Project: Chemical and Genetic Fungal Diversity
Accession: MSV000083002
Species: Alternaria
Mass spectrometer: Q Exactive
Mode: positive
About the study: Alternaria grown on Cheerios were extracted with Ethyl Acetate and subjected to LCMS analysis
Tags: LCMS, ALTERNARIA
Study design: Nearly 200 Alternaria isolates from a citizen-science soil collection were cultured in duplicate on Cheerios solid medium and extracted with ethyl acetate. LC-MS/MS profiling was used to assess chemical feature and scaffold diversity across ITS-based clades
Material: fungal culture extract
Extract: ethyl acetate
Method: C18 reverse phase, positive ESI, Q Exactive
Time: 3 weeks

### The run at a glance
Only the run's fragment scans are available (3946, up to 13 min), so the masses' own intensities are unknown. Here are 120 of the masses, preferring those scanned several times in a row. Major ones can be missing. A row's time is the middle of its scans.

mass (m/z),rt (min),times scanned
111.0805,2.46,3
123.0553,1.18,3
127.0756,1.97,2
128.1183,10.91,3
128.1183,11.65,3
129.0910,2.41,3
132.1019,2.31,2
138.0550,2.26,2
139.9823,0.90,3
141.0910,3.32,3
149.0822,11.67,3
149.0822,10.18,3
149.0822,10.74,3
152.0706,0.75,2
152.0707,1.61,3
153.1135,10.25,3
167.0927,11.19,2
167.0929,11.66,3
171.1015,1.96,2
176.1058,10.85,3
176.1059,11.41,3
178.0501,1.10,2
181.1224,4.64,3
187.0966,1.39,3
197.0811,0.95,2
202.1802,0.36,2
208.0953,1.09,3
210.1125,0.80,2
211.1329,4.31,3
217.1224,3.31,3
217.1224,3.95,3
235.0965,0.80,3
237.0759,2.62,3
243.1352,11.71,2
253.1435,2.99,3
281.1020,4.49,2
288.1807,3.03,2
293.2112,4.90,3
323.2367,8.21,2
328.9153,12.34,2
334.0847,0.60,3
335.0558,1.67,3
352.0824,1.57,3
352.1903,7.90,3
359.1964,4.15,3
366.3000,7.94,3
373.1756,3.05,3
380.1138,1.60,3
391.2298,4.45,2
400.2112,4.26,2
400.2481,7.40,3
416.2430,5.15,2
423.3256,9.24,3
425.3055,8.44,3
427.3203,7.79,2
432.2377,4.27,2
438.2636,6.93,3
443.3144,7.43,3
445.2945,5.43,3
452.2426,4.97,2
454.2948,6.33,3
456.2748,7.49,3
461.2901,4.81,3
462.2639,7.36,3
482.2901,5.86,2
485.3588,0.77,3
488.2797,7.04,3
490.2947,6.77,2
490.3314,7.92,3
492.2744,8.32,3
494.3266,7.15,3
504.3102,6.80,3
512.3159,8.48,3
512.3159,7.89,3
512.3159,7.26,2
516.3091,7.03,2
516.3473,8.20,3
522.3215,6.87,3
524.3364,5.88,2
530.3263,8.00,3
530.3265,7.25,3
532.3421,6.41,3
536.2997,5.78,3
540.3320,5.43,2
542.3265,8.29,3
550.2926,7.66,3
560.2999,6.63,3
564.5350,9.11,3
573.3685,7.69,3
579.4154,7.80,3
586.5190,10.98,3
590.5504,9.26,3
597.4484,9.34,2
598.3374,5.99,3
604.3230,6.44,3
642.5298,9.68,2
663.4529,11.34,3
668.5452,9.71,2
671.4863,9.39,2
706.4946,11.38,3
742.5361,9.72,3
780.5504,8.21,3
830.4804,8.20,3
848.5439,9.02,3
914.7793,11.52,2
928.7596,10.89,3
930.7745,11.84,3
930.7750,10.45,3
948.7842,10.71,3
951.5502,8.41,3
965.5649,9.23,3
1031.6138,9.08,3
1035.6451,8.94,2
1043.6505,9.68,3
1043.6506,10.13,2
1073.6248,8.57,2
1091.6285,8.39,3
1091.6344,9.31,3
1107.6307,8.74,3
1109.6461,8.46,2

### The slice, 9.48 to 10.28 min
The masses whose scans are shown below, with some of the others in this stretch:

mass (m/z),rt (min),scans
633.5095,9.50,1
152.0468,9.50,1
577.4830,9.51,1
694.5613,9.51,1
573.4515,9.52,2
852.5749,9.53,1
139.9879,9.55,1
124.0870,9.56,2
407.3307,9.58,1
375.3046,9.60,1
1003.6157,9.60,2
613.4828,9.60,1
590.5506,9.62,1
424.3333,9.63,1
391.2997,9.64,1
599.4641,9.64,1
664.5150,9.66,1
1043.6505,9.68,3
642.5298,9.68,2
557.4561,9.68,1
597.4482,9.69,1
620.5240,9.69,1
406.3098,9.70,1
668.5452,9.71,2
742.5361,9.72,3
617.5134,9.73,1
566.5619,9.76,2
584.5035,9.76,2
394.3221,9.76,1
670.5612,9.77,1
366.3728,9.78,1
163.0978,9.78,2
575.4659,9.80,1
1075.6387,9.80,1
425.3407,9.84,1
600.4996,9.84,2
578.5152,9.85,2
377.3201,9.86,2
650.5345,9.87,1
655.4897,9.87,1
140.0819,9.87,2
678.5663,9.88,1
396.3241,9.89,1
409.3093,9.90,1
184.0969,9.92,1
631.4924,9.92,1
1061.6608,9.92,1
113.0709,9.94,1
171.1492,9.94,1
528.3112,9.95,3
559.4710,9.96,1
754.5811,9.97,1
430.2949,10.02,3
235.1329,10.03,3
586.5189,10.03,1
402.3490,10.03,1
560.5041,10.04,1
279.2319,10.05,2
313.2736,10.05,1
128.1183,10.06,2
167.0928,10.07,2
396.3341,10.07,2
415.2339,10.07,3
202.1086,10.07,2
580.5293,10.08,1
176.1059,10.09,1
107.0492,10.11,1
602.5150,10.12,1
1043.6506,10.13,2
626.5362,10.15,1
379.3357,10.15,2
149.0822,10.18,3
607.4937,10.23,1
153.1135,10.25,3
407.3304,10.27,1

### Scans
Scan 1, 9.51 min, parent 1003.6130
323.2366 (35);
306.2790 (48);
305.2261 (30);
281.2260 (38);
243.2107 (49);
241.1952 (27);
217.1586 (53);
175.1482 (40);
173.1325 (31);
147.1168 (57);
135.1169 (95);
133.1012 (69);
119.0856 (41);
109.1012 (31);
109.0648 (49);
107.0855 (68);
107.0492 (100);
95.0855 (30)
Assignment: Low-mass fragments fit 173.1325 C13H17+, 119.0856 C9H11+, 109.1012 C8H13+, 109.0648 C7H9O+, 107.0855 C8H11+, 107.0492 C7H7O+, 95.0855 C7H11+. No confident formula. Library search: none.

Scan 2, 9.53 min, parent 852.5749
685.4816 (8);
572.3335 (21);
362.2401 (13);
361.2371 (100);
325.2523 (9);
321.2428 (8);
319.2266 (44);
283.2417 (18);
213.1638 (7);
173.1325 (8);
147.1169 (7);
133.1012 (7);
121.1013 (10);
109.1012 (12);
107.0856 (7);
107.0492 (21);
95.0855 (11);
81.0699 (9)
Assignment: Low-mass fragments fit 173.1325 C13H17+, 109.1012 C8H13+, 107.0856 C8H11+, 107.0492 C7H7O+, 95.0855 C7H11+, 81.0699 C6H9+. No confident formula. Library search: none.

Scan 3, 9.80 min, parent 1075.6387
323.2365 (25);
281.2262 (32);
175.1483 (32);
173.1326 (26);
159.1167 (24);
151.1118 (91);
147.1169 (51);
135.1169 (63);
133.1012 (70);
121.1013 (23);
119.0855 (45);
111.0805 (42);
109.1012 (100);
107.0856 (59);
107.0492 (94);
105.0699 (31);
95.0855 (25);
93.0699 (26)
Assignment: Low-mass fragments fit 173.1326 C13H17+, 159.1167 C12H15+, 151.1118 C10H15O+, 119.0855 C9H11+, 111.0805 C7H11O+, 109.1012 C8H13+, 107.0856 C8H11+, 107.0492 C7H7O+, 105.0699 C8H9+, 95.0855 C7H11+, 93.0699 C7H9+. No confident formula. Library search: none.

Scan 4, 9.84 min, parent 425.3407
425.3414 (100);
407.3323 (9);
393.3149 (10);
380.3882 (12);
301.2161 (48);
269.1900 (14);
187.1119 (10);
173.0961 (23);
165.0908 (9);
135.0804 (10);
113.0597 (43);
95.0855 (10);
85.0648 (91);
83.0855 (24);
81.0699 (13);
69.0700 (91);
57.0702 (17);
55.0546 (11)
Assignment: C29H45O2+; most likely C29H44O2 as [M+H]+. No structure assigned. Class: Steroids and steroid derivatives.
Peak formulas, by exact mass:
- 55.0546 C4H7+
- 57.0702 C4H9+
- 69.0700 C5H9+
- 81.0699 C6H9+
- 83.0855 C6H11+
- 85.0648 C5H9O+
- 95.0855 C7H11+
- 113.0597 C6H9O2+
- 135.0804 C9H11O+
- 165.0908 C10H13O2+
- 173.0961 C12H13O+
- 187.1119 C13H15O+
- 269.1900 C19H25O+
- 301.2161 C20H29O2+
- 393.3149 C28H41O+ (CH4O lost)
- 407.3323 C29H43O+ (H2O lost)
- 425.3414 precursor

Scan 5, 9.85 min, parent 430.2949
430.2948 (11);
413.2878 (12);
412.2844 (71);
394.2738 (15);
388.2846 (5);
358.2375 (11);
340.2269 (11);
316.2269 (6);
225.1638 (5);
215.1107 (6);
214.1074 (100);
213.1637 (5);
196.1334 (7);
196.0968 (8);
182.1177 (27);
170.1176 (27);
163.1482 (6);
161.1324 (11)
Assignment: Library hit: CCC(C)c1c(O)c(C(=O)C2C3C(C)CC(C)CC3C=CC2C2(C)OC2C)c(O)n1C; C26H39NO4; [M+H]+.
Peak formulas, by exact mass:
- 161.1324 C12H17+
- 163.1482 C12H19+
- 170.1176 C9H16NO2+ (piece *c1c(O)c(C(C)CC)n(C)c1O)
- 182.1177 C10H16NO2+
- 196.0968 C10H14NO3+ (piece *C(=O)c1c(O)c(C(C)CC)n(C)c1O)
- 196.1334 C11H18NO2+
- 213.1637 C16H21+
- 214.1074 C10H16NO4+
- 225.1638 C17H21+
- 316.2269 C20H30NO2+
- 340.2269 C22H30NO2+ (C4H10O2 lost)
- 358.2375 C22H32NO3+ (piece *C1C=CC2CC(C)CC(C)C2C1C(=O)c1c(O)c(C(C)CC)n(C)c1O)
- 388.2846 C24H38NO3+ (C2H2O lost)
- 394.2738 C26H36NO2+ (2 H2O lost)
- 412.2844 C26H38NO3+ (H2O lost)
- 430.2948 precursor

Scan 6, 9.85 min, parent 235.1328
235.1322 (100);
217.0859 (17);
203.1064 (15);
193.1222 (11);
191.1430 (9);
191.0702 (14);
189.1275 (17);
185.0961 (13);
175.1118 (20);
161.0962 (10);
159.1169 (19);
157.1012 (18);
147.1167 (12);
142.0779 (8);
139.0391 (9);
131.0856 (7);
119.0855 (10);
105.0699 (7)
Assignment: The ion is C14H19O3+. Class: Pyrans.
Peak formulas, by exact mass:
- 105.0699 C8H9+
- 119.0855 C9H11+
- 131.0856 C10H11+
- 139.0391 C7H7O3+ (C7H12 lost)
- 142.0779 C11H10+•
- 157.1012 C12H13+ (C2H6O3 lost)
- 159.1169 C12H15+ (C2H4O3 lost)
- 161.0962 C11H13O+ (C3H6O2 lost)
- 175.1118 C12H15O+ (C2H4O2 lost)
- 185.0961 C13H13O+
- 189.1275 C13H17O+ (CH2O2 lost)
- 191.0702 C11H11O3+ (C3H8 lost)
- 191.1430 C13H19O+ (CO2 lost)
- 193.1222 C12H17O2+ (C2H2O lost)
- 203.1064 C13H15O2+ (CH4O lost)
- 235.1322 precursor

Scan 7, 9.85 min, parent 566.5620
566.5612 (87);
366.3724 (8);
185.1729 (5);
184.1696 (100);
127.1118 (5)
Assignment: C35H72N3O2+; most likely C35H71N3O2 as [M+H]+. No structure assigned. Class: Fatty Acyls.
Peak formulas, by exact mass:
- 127.1118 C8H15O+
- 184.1696 C11H22NO+
- 366.3724 C24H48NO+
- 566.5612 precursor
Chance of each structure for C35H71N3O2 [M+H]+:
- CCCCCCCCCCCCCCCCCCCC(=O)NCCCCNCCCNC(=O)CCCCCCC (in silico): 0.14
- not listed: 0.86

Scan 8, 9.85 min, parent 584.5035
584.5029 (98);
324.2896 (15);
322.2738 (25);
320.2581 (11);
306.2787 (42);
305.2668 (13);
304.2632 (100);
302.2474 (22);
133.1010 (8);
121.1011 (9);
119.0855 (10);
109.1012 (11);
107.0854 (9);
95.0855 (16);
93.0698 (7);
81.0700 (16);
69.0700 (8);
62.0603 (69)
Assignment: Tentative composition C38H66NO3+.
Peak formulas, by exact mass:
- 62.0603 C2H8NO+
- 69.0700 C5H9+
- 81.0700 C6H9+
- 93.0698 C7H9+
- 95.0855 C7H11+
- 107.0854 C8H11+
- 109.1012 C8H13+
- 119.0855 C9H11+
- 302.2474 C20H32NO+
- 304.2632 C20H34NO+
- 306.2787 C20H36NO+
- 320.2581 C20H34NO2+
- 322.2738 C20H36NO2+
- 324.2896 C20H38NO2+
- 584.5029 precursor
Chance of each structure for C38H65NO3 [M+H]+:
- CCC=CCC=CCC=CCCCCCCCC(=O)OCCNC(=O)CCCCCCCC=CCC=CCCCCC (in silico): 0.10
- CCC=CCC=CCC=CCCCCCCCC(=O)N(CCO)C(=O)CCCCCCCC=CCC=CCCCCC (in silico): 0.05
- not listed: 0.85

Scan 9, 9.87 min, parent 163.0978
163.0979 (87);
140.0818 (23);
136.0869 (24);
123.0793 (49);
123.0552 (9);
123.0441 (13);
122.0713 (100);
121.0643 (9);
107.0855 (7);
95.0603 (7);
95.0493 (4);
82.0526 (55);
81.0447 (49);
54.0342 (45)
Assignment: The ion is C8H11N4+.
Peak formulas, by exact mass:
- 54.0342 C3H4N+
- 81.0447 C4H5N2+ (C4H6N2 lost)
- 95.0603 C5H7N2+ (C3H4N2 lost)
- 122.0713 C6H8N3+ (C2H3N lost)
- 123.0793 C6H9N3+•
- 136.0869 C7H10N3+ (HCN lost)
- 163.0979 precursor

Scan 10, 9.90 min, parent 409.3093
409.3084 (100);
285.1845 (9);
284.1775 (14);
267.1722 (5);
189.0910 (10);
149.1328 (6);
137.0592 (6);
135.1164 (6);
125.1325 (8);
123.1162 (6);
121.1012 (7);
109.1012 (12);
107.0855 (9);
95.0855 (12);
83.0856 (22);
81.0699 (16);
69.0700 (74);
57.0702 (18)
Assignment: The ion is C28H41O2+.
Peak formulas, by exact mass:
- 57.0702 C4H9+
- 69.0700 C5H9+
- 81.0699 C6H9+
- 83.0856 C6H11+
- 95.0855 C7H11+
- 107.0855 C8H11+
- 109.1012 C8H13+
- 123.1162 C9H15+
- 125.1325 C9H17+
- 137.0592 C8H9O2+
- 149.1328 C11H17+
- 189.0910 C12H13O2+
- 284.1775 C19H24O2+•
- 285.1845 C19H25O2+
- 409.3084 precursor
Chance of each structure:
- ganodesterone, CC(C)C(C)C=CC(C)C1CCC2C3=CC(=O)C4=CC(=O)CCC4(C)C3CCC21C as [M+H]+: 0.22
- 3beta,5alpha,9alpha-trihydroxyergosta-7,22-dien-6-one, CC(C)C(C)C=CC(C)C1CCC2C3=CC(=O)C4(O)CC(O)CCC4(C)C3(O)CCC21C as [M+H-2H2O]+: 0.03
- not listed: 0.75

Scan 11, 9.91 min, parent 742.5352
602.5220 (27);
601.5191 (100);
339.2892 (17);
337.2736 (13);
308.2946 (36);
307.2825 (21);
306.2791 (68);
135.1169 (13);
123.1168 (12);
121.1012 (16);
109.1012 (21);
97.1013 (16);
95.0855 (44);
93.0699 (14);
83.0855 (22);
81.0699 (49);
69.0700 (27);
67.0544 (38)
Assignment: Level 3: PE 36:3 | C41H76NO8P | [M+H]+.
Peak formulas, by exact mass:
- 67.0544 C5H7+
- 69.0700 C5H9+
- 81.0699 C6H9+
- 83.0855 C6H11+
- 93.0699 C7H9+
- 95.0855 C7H11+
- 97.1013 C7H13+
- 109.1012 C8H13+
- 123.1168 C9H15+
- 306.2791 C20H36NO+
- 308.2946 C20H38NO+
- 337.2736 C21H37O3+
- 339.2892 C21H39O3+
- 601.5191 C39H69O4+

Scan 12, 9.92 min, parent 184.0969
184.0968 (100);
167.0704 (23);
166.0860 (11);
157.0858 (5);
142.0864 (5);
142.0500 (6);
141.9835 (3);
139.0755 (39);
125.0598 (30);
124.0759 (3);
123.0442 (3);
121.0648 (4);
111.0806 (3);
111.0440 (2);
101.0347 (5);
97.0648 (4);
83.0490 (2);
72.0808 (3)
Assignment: C9H14NO3+; most likely C9H13NO3 as [M+H]+. No structure assigned.
Peak formulas, by exact mass:
- 72.0808 C4H10N+
- 83.0490 C5H7O+
- 97.0648 C6H9O+ (C3H5NO2 lost)
- 111.0440 C6H7O2+ (C3H7NO lost)
- 111.0806 C7H11O+ (C2H3NO2 lost)
- 121.0648 C8H9O+ (CH5NO2 lost)
- 123.0442 C7H7O2+ (C2H7NO lost)
- 124.0759 C7H10NO+ (C2H4O2 lost)
- 125.0598 C7H9O2+ (C2H5NO lost)
- 139.0755 C8H11O2+ (CH3NO lost)
- 142.0500 C6H8NO3+ (C3H6 lost)
- 142.0864 C7H12NO2+ (C2H2O lost)
- 157.0858 C8H13O3+ (HCN lost)
- 166.0860 C9H12NO2+ (H2O lost)
- 167.0704 C9H11O3+ (NH3 lost)
- 184.0968 precursor
Chance of each structure for C9H13NO3 [M+H]+:
- 3-Aipta, CC(=O)C1=C(O)C(C(C)C)NC1=O: 0.15
- not listed: 0.85

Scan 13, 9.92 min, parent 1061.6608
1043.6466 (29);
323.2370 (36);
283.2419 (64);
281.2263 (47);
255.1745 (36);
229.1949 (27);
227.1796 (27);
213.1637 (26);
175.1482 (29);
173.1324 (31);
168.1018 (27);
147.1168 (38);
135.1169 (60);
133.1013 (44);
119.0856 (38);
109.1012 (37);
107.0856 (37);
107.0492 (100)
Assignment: Low-mass fragments fit 173.1324 C13H17+, 119.0856 C9H11+, 109.1012 C8H13+, 107.0856 C8H11+, 107.0492 C7H7O+. No confident formula. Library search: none.

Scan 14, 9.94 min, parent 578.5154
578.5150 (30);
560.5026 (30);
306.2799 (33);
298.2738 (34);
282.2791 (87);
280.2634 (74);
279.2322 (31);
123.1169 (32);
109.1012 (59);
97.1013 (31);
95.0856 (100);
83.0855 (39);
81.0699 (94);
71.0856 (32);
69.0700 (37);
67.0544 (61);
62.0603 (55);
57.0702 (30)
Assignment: Tentative composition C36H68NO4+.
Peak formulas, by exact mass:
- 57.0702 C4H9+
- 62.0603 C2H8NO+
- 67.0544 C5H7+
- 69.0700 C5H9+
- 71.0856 C5H11+
- 81.0699 C6H9+
- 83.0855 C6H11+
- 95.0856 C7H11+
- 97.1013 C7H13+
- 109.1012 C8H13+
- 123.1169 C9H15+
- 279.2322 C18H31O2+
- 280.2634 C18H34NO+
- 282.2791 C18H36NO+
- 298.2738 C18H36NO2+
- 306.2799 C20H36NO+
- 560.5026 C36H66NO3+ (H2O lost)
- 578.5150 precursor

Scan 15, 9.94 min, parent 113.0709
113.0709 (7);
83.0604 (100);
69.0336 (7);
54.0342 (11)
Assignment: The ion is C5H9N2O+.
Peak formulas, by exact mass:
- 54.0342 C3H4N+ (C2H5NO lost)
- 69.0336 C4H5O+ (CH4N2 lost)
- 83.0604 C4H7N2+ (CH2O lost)
- 113.0709 precursor
Chance of each structure for C5H8N2O [M+H]+:
- 2H-pyrimidin-1-ylmethanol, OCN1C=CC=NC1: 0.24
- N#CCCN1COC1 (in silico): 0.03
- not listed: 0.73

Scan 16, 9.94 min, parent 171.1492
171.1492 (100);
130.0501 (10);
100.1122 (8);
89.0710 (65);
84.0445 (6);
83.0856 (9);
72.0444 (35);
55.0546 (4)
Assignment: C9H19N2O+; most likely C9H18N2O as [M+H]+. No structure assigned.
Peak formulas, by exact mass:
- 55.0546 C4H7+
- 72.0444 C3H6NO+ (C6H13N lost)
- 83.0856 C6H11+ (C3H8N2O lost)
- 84.0445 C4H6NO+ (C5H13N lost)
- 89.0710 C3H9N2O+ (C6H10 lost)
- 100.1122 C6H14N+ (C3H5NO lost)
- 171.1492 precursor
Chance of each structure for C9H18N2O [M+H]+:
- 3-Cyclohexyl-1,1-dimethylurea, CN(C)C(=O)NC1CCCCC1: 0.14
- not listed: 0.86

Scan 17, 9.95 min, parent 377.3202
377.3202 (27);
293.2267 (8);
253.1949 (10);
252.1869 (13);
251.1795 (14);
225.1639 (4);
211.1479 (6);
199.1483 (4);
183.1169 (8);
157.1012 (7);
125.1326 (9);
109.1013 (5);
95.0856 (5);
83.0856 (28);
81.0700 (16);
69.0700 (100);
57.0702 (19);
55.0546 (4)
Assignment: The ion is C28H41+. Class: Steroids and steroid derivatives.
Peak formulas, by exact mass:
- 55.0546 C4H7+
- 57.0702 C4H9+
- 69.0700 C5H9+
- 81.0700 C6H9+
- 83.0856 C6H11+
- 95.0856 C7H11+
- 109.1013 C8H13+
- 125.1326 C9H17+
- 157.1012 C12H13+
- 183.1169 C14H15+
- 199.1483 C15H19+
- 211.1479 C16H19+
- 225.1639 C17H21+
- 251.1795 C19H23+
- 252.1869 C19H24+•
- 253.1949 C19H25+
- 293.2267 C22H29+ (C6H12 lost)
- 377.3202 precursor

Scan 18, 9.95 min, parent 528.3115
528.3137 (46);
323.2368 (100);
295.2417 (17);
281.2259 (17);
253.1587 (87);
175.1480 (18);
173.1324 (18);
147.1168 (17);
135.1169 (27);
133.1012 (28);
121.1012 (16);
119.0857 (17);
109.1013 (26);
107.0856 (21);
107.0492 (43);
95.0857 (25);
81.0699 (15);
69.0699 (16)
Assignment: The ion is C34H42NO4+.
Peak formulas, by exact mass:
- 69.0699 C5H9+
- 81.0699 C6H9+
- 95.0857 C7H11+
- 107.0492 C7H7O+
- 107.0856 C8H11+
- 109.1013 C8H13+
- 119.0857 C9H11+
- 173.1324 C13H17+
- 175.1480 C13H19+
- 253.1587 C18H21O+
- 281.2259 C21H29+
- 295.2417 C22H31+
- 323.2368 C23H31O+
- 528.3137 precursor

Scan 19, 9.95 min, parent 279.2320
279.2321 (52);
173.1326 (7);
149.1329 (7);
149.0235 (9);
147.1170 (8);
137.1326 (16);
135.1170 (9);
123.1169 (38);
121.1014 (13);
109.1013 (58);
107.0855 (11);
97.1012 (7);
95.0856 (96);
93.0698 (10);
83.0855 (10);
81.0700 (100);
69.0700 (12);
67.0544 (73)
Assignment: The ion is C18H31O2+. Class: Fatty Acyls.
Peak formulas, by exact mass:
- 67.0544 C5H7+
- 69.0700 C5H9+
- 81.0700 C6H9+
- 83.0855 C6H11+
- 93.0698 C7H9+
- 95.0856 C7H11+
- 97.1012 C7H13+
- 107.0855 C8H11+
- 109.1013 C8H13+
- 123.1169 C9H15+
- 137.1326 C10H17+
- 149.1329 C11H17+
- 279.2321 precursor

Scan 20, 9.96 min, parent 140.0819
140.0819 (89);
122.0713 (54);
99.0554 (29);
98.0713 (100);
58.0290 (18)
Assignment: C6H10N3O+; most likely C6H9N3O as [M+H]+. No structure assigned. Class: Organonitrogen compounds.
Peak formulas, by exact mass:
- 58.0290 C2H4NO+ (C4H6N2 lost)
- 98.0713 C4H8N3+ (C2H2O lost)
- 99.0554 C4H7N2O+ (C2H3N lost)
- 122.0713 C6H8N3+ (H2O lost)
- 140.0819 precursor
Chance of each structure for C6H9N3O [M+H]+:
- N-(1-methylpyrazol-4-yl)acetamide, CC(=O)Nc1cnn(C)c1: 0.07
- N-(2-methyl-1H-imidazol-5-yl)acetamide, CC(=O)Nc1cnc(C)[nH]1: 0.06
- not listed: 0.87

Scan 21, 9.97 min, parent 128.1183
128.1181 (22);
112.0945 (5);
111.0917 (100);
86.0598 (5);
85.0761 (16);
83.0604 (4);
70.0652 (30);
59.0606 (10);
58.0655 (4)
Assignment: The ion is C6H14N3+.
Peak formulas, by exact mass:
- 58.0655 C3H8N+ (C3H6N2 lost)
- 59.0606 C2H7N2+ (C4H7N lost)
- 70.0652 C4H8N+ (C2H6N2 lost)
- 83.0604 C4H7N2+ (C2H7N lost)
- 85.0761 C4H9N2+ (C2H5N lost)
- 111.0917 C6H11N2+ (NH3 lost)
- 128.1181 precursor
Chance of each structure for C6H13N3 [M+H]+:
- 2-(2-methyl-4,5-dihydroimidazol-1-yl)ethanamine, CC1=NCCN1CCN: 0.10
- not listed: 0.90

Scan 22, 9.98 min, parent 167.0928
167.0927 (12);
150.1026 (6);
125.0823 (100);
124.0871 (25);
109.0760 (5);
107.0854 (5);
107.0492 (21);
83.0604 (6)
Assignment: C7H11N4O+; most likely C7H10N4O as [M+H]+. No structure assigned. Class: Organonitrogen compounds.
Peak formulas, by exact mass:
- 83.0604 C4H7N2+ (C3H4N2O lost)
- 109.0760 C6H9N2+ (CH2N2O lost)
- 124.0871 C6H10N3+ (HNCO lost)
- 125.0823 C5H9N4+ (C2H2O lost)
- 167.0927 precursor
Chance of each structure for C7H10N4O [M+H]+:
- CC(=O)Nc1nc(C)nc(C)n1 (in silico): 0.06
- CC(=O)Nc1nnc(C)c(C)n1 (in silico): 0.05
- N-[6-(methylamino)pyrimidin-4-yl]acetamide, CNc1cc(NC(C)=O)ncn1: 0.04
- not listed: 0.85

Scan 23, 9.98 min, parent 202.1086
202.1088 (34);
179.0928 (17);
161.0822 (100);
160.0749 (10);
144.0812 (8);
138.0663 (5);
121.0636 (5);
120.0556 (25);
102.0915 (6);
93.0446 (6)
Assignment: The ion is C10H12N5+.
Peak formulas, by exact mass:
- 93.0446 C5H5N2+
- 120.0556 C6H6N3+ (C4H6N2 lost)
- 160.0749 C8H8N4+•
- 161.0822 C8H9N4+ (C2H3N lost)
- 202.1088 precursor

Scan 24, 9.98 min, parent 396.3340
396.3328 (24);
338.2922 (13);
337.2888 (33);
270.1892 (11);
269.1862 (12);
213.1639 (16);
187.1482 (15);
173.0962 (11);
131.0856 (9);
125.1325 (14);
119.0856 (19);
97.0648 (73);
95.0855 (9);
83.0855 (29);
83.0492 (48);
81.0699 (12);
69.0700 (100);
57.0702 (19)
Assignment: Low-mass fragments fit 131.0856 C10H11+, 125.1325 C9H17+, 119.0856 C9H11+, 97.0648 C6H9O+, 95.0855 C7H11+, 83.0855 C6H11+, 83.0492 C5H7O+, 81.0699 C6H9+, 69.0700 C5H9+, 57.0702 C4H9+. No confident formula. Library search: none.

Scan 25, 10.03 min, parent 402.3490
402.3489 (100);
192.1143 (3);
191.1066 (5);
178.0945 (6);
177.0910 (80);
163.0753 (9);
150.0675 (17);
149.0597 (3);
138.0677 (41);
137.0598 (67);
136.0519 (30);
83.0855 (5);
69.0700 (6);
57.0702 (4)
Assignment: Low-mass fragments fit 137.0598 C8H9O2+, 83.0855 C6H11+, 69.0700 C5H9+, 57.0702 C4H9+. No confident formula. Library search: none.

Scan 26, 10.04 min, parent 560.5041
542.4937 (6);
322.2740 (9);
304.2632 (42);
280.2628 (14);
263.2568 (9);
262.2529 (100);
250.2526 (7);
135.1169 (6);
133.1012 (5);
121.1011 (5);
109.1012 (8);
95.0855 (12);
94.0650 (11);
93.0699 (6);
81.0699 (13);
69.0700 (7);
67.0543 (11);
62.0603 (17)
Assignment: C36H66NO3+; most likely C36H67NO4 as [M+H-H2O]+. No structure assigned.
Peak formulas, by exact mass:
- 62.0603 C2H8NO+
- 67.0543 C5H7+
- 69.0700 C5H9+
- 81.0699 C6H9+
- 93.0699 C7H9+
- 94.0650 C6H8N+
- 95.0855 C7H11+
- 109.1012 C8H13+
- 250.2526 C17H32N+
- 262.2529 C18H32N+
- 280.2628 C18H34NO+
- 304.2632 C20H34NO+
- 322.2740 C20H36NO2+
- 542.4937 C36H64NO2+ (H2O lost)

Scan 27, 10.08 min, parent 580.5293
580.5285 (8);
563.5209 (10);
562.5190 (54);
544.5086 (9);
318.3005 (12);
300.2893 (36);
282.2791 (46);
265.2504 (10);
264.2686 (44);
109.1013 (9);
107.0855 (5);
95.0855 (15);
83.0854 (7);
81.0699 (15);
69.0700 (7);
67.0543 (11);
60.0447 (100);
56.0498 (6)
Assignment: A weak lead: Cer 36:2;O3, C36H69NO4, [M+H]+.
Peak formulas, by exact mass:
- 56.0498 C3H6N+
- 60.0447 C2H6NO+
- 67.0543 C5H7+
- 69.0700 C5H9+
- 81.0699 C6H9+
- 83.0854 C6H11+
- 95.0855 C7H11+
- 107.0855 C8H11+
- 109.1013 C8H13+
- 264.2686 C18H34N+
- 282.2791 C18H36NO+
- 300.2893 C18H38NO2+
- 318.3005 C18H40NO3+
- 544.5086 C36H66NO2+ (2 H2O lost)
- 562.5190 C36H68NO3+ (H2O lost)
- 580.5285 precursor

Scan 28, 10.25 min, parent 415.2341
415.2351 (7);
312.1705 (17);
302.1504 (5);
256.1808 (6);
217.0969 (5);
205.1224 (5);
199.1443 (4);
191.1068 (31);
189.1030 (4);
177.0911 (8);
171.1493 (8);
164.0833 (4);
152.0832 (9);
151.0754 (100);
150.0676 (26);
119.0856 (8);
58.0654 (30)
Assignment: [M+H]+ of C22H30N4O4; probably Tentoxin, CC(C)CC1NC(=O)C(C)N(C)C(=O)CNC(=O)C(=Cc2ccccc2)N(C)C1=O or a near isomer. A better scan would help confirm this.
Peak formulas, by exact mass:
- 58.0654 C3H8N+
- 119.0856 C9H11+
- 150.0676 C9H10O2+•
- 151.0754 C9H11O2+
- 171.1493 C9H19N2O+
- 177.0911 C11H13O2+
- 189.1030 C11H13N2O+
- 191.1068 C12H15O2+
- 199.1443 C10H19N2O2+
- 205.1224 C13H17O2+
- 217.0969 C12H13N2O2+
- 256.1808 C16H22N3+
- 302.1504 C16H20N3O3+
- 312.1705 C18H22N3O2+
- 415.2351 precursor

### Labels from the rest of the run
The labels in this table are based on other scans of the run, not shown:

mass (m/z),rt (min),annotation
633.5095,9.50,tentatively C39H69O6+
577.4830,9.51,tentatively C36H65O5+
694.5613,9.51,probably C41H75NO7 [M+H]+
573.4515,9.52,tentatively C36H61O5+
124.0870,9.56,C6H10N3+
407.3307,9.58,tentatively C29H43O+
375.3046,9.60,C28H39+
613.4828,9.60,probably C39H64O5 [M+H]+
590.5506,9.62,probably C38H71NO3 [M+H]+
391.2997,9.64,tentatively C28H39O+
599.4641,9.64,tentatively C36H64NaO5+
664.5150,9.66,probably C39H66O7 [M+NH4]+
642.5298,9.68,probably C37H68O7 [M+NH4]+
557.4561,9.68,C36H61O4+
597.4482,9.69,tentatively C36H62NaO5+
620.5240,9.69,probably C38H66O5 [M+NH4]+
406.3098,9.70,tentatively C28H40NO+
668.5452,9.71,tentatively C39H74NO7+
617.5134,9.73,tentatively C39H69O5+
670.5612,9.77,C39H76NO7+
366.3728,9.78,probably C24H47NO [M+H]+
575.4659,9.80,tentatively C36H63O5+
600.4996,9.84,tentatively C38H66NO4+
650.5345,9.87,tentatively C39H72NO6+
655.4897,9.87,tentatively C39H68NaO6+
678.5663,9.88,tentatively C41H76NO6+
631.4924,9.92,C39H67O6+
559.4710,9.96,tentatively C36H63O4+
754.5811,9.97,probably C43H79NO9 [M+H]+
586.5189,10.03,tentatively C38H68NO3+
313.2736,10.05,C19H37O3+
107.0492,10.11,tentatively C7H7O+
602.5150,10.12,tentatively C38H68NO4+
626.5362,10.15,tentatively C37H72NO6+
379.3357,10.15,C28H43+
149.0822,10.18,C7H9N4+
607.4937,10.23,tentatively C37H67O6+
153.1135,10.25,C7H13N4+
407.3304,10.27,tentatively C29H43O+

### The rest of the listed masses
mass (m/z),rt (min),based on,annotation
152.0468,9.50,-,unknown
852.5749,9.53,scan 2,unknown
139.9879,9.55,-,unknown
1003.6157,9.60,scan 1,unknown
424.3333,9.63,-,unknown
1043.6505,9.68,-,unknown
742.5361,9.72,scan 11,"PE 36:3, C41H76NO8P [M+H]+"
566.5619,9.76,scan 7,probably C35H71N3O2 [M+H]+
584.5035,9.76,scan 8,tentatively C38H66NO3+
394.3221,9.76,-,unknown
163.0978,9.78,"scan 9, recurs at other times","C8H11N4+ (perhaps background, or a peak's tail)"
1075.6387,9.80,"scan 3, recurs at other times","unknown (perhaps background, or a peak's tail)"
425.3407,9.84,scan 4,probably C29H44O2 [M+H]+
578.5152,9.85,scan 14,tentatively C36H68NO4+
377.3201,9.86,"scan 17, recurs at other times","C28H41+ (perhaps background, or a peak's tail)"
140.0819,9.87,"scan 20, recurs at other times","probably C6H9N3O [M+H]+ (perhaps background, or a peak's tail)"
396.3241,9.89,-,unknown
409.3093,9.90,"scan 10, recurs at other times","C28H41O2+ (perhaps background, or a peak's tail)"
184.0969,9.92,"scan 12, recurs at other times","probably C9H13NO3 [M+H]+ (perhaps background, or a peak's tail)"
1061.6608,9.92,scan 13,unknown
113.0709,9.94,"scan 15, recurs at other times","C5H9N2O+ (perhaps background, or a peak's tail)"
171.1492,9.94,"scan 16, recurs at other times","probably C9H18N2O [M+H]+ (perhaps background, or a peak's tail)"
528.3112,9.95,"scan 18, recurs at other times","C34H42NO4+ (perhaps background, or a peak's tail)"
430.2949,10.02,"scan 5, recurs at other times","putatively CCC(C)c1c(O)c(C(=O)C2C3C(C)CC(C)CC3C=CC2C2(C)OC2C)c(O)n1C, C26H39NO4 [M+H]+ (perhaps background, or a peak's tail)"
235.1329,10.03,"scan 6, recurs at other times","C14H19O3+ (perhaps background, or a peak's tail)"
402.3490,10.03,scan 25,unknown
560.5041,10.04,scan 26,probably C36H67NO4 [M+H-H2O]+
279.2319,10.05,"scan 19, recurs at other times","C18H31O2+ (perhaps background, or a peak's tail)"
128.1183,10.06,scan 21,C6H14N3+
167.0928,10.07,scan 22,probably C7H10N4O [M+H]+
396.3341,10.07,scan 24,unknown
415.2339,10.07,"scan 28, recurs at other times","likely Tentoxin or an isomer, C22H30N4O4 [M+H]+ (perhaps background, or a peak's tail)"
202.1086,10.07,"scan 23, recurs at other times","C10H12N5+ (perhaps background, or a peak's tail)"
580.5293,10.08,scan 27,"tentatively Cer 36:2;O3, C36H69NO4 [M+H]+"
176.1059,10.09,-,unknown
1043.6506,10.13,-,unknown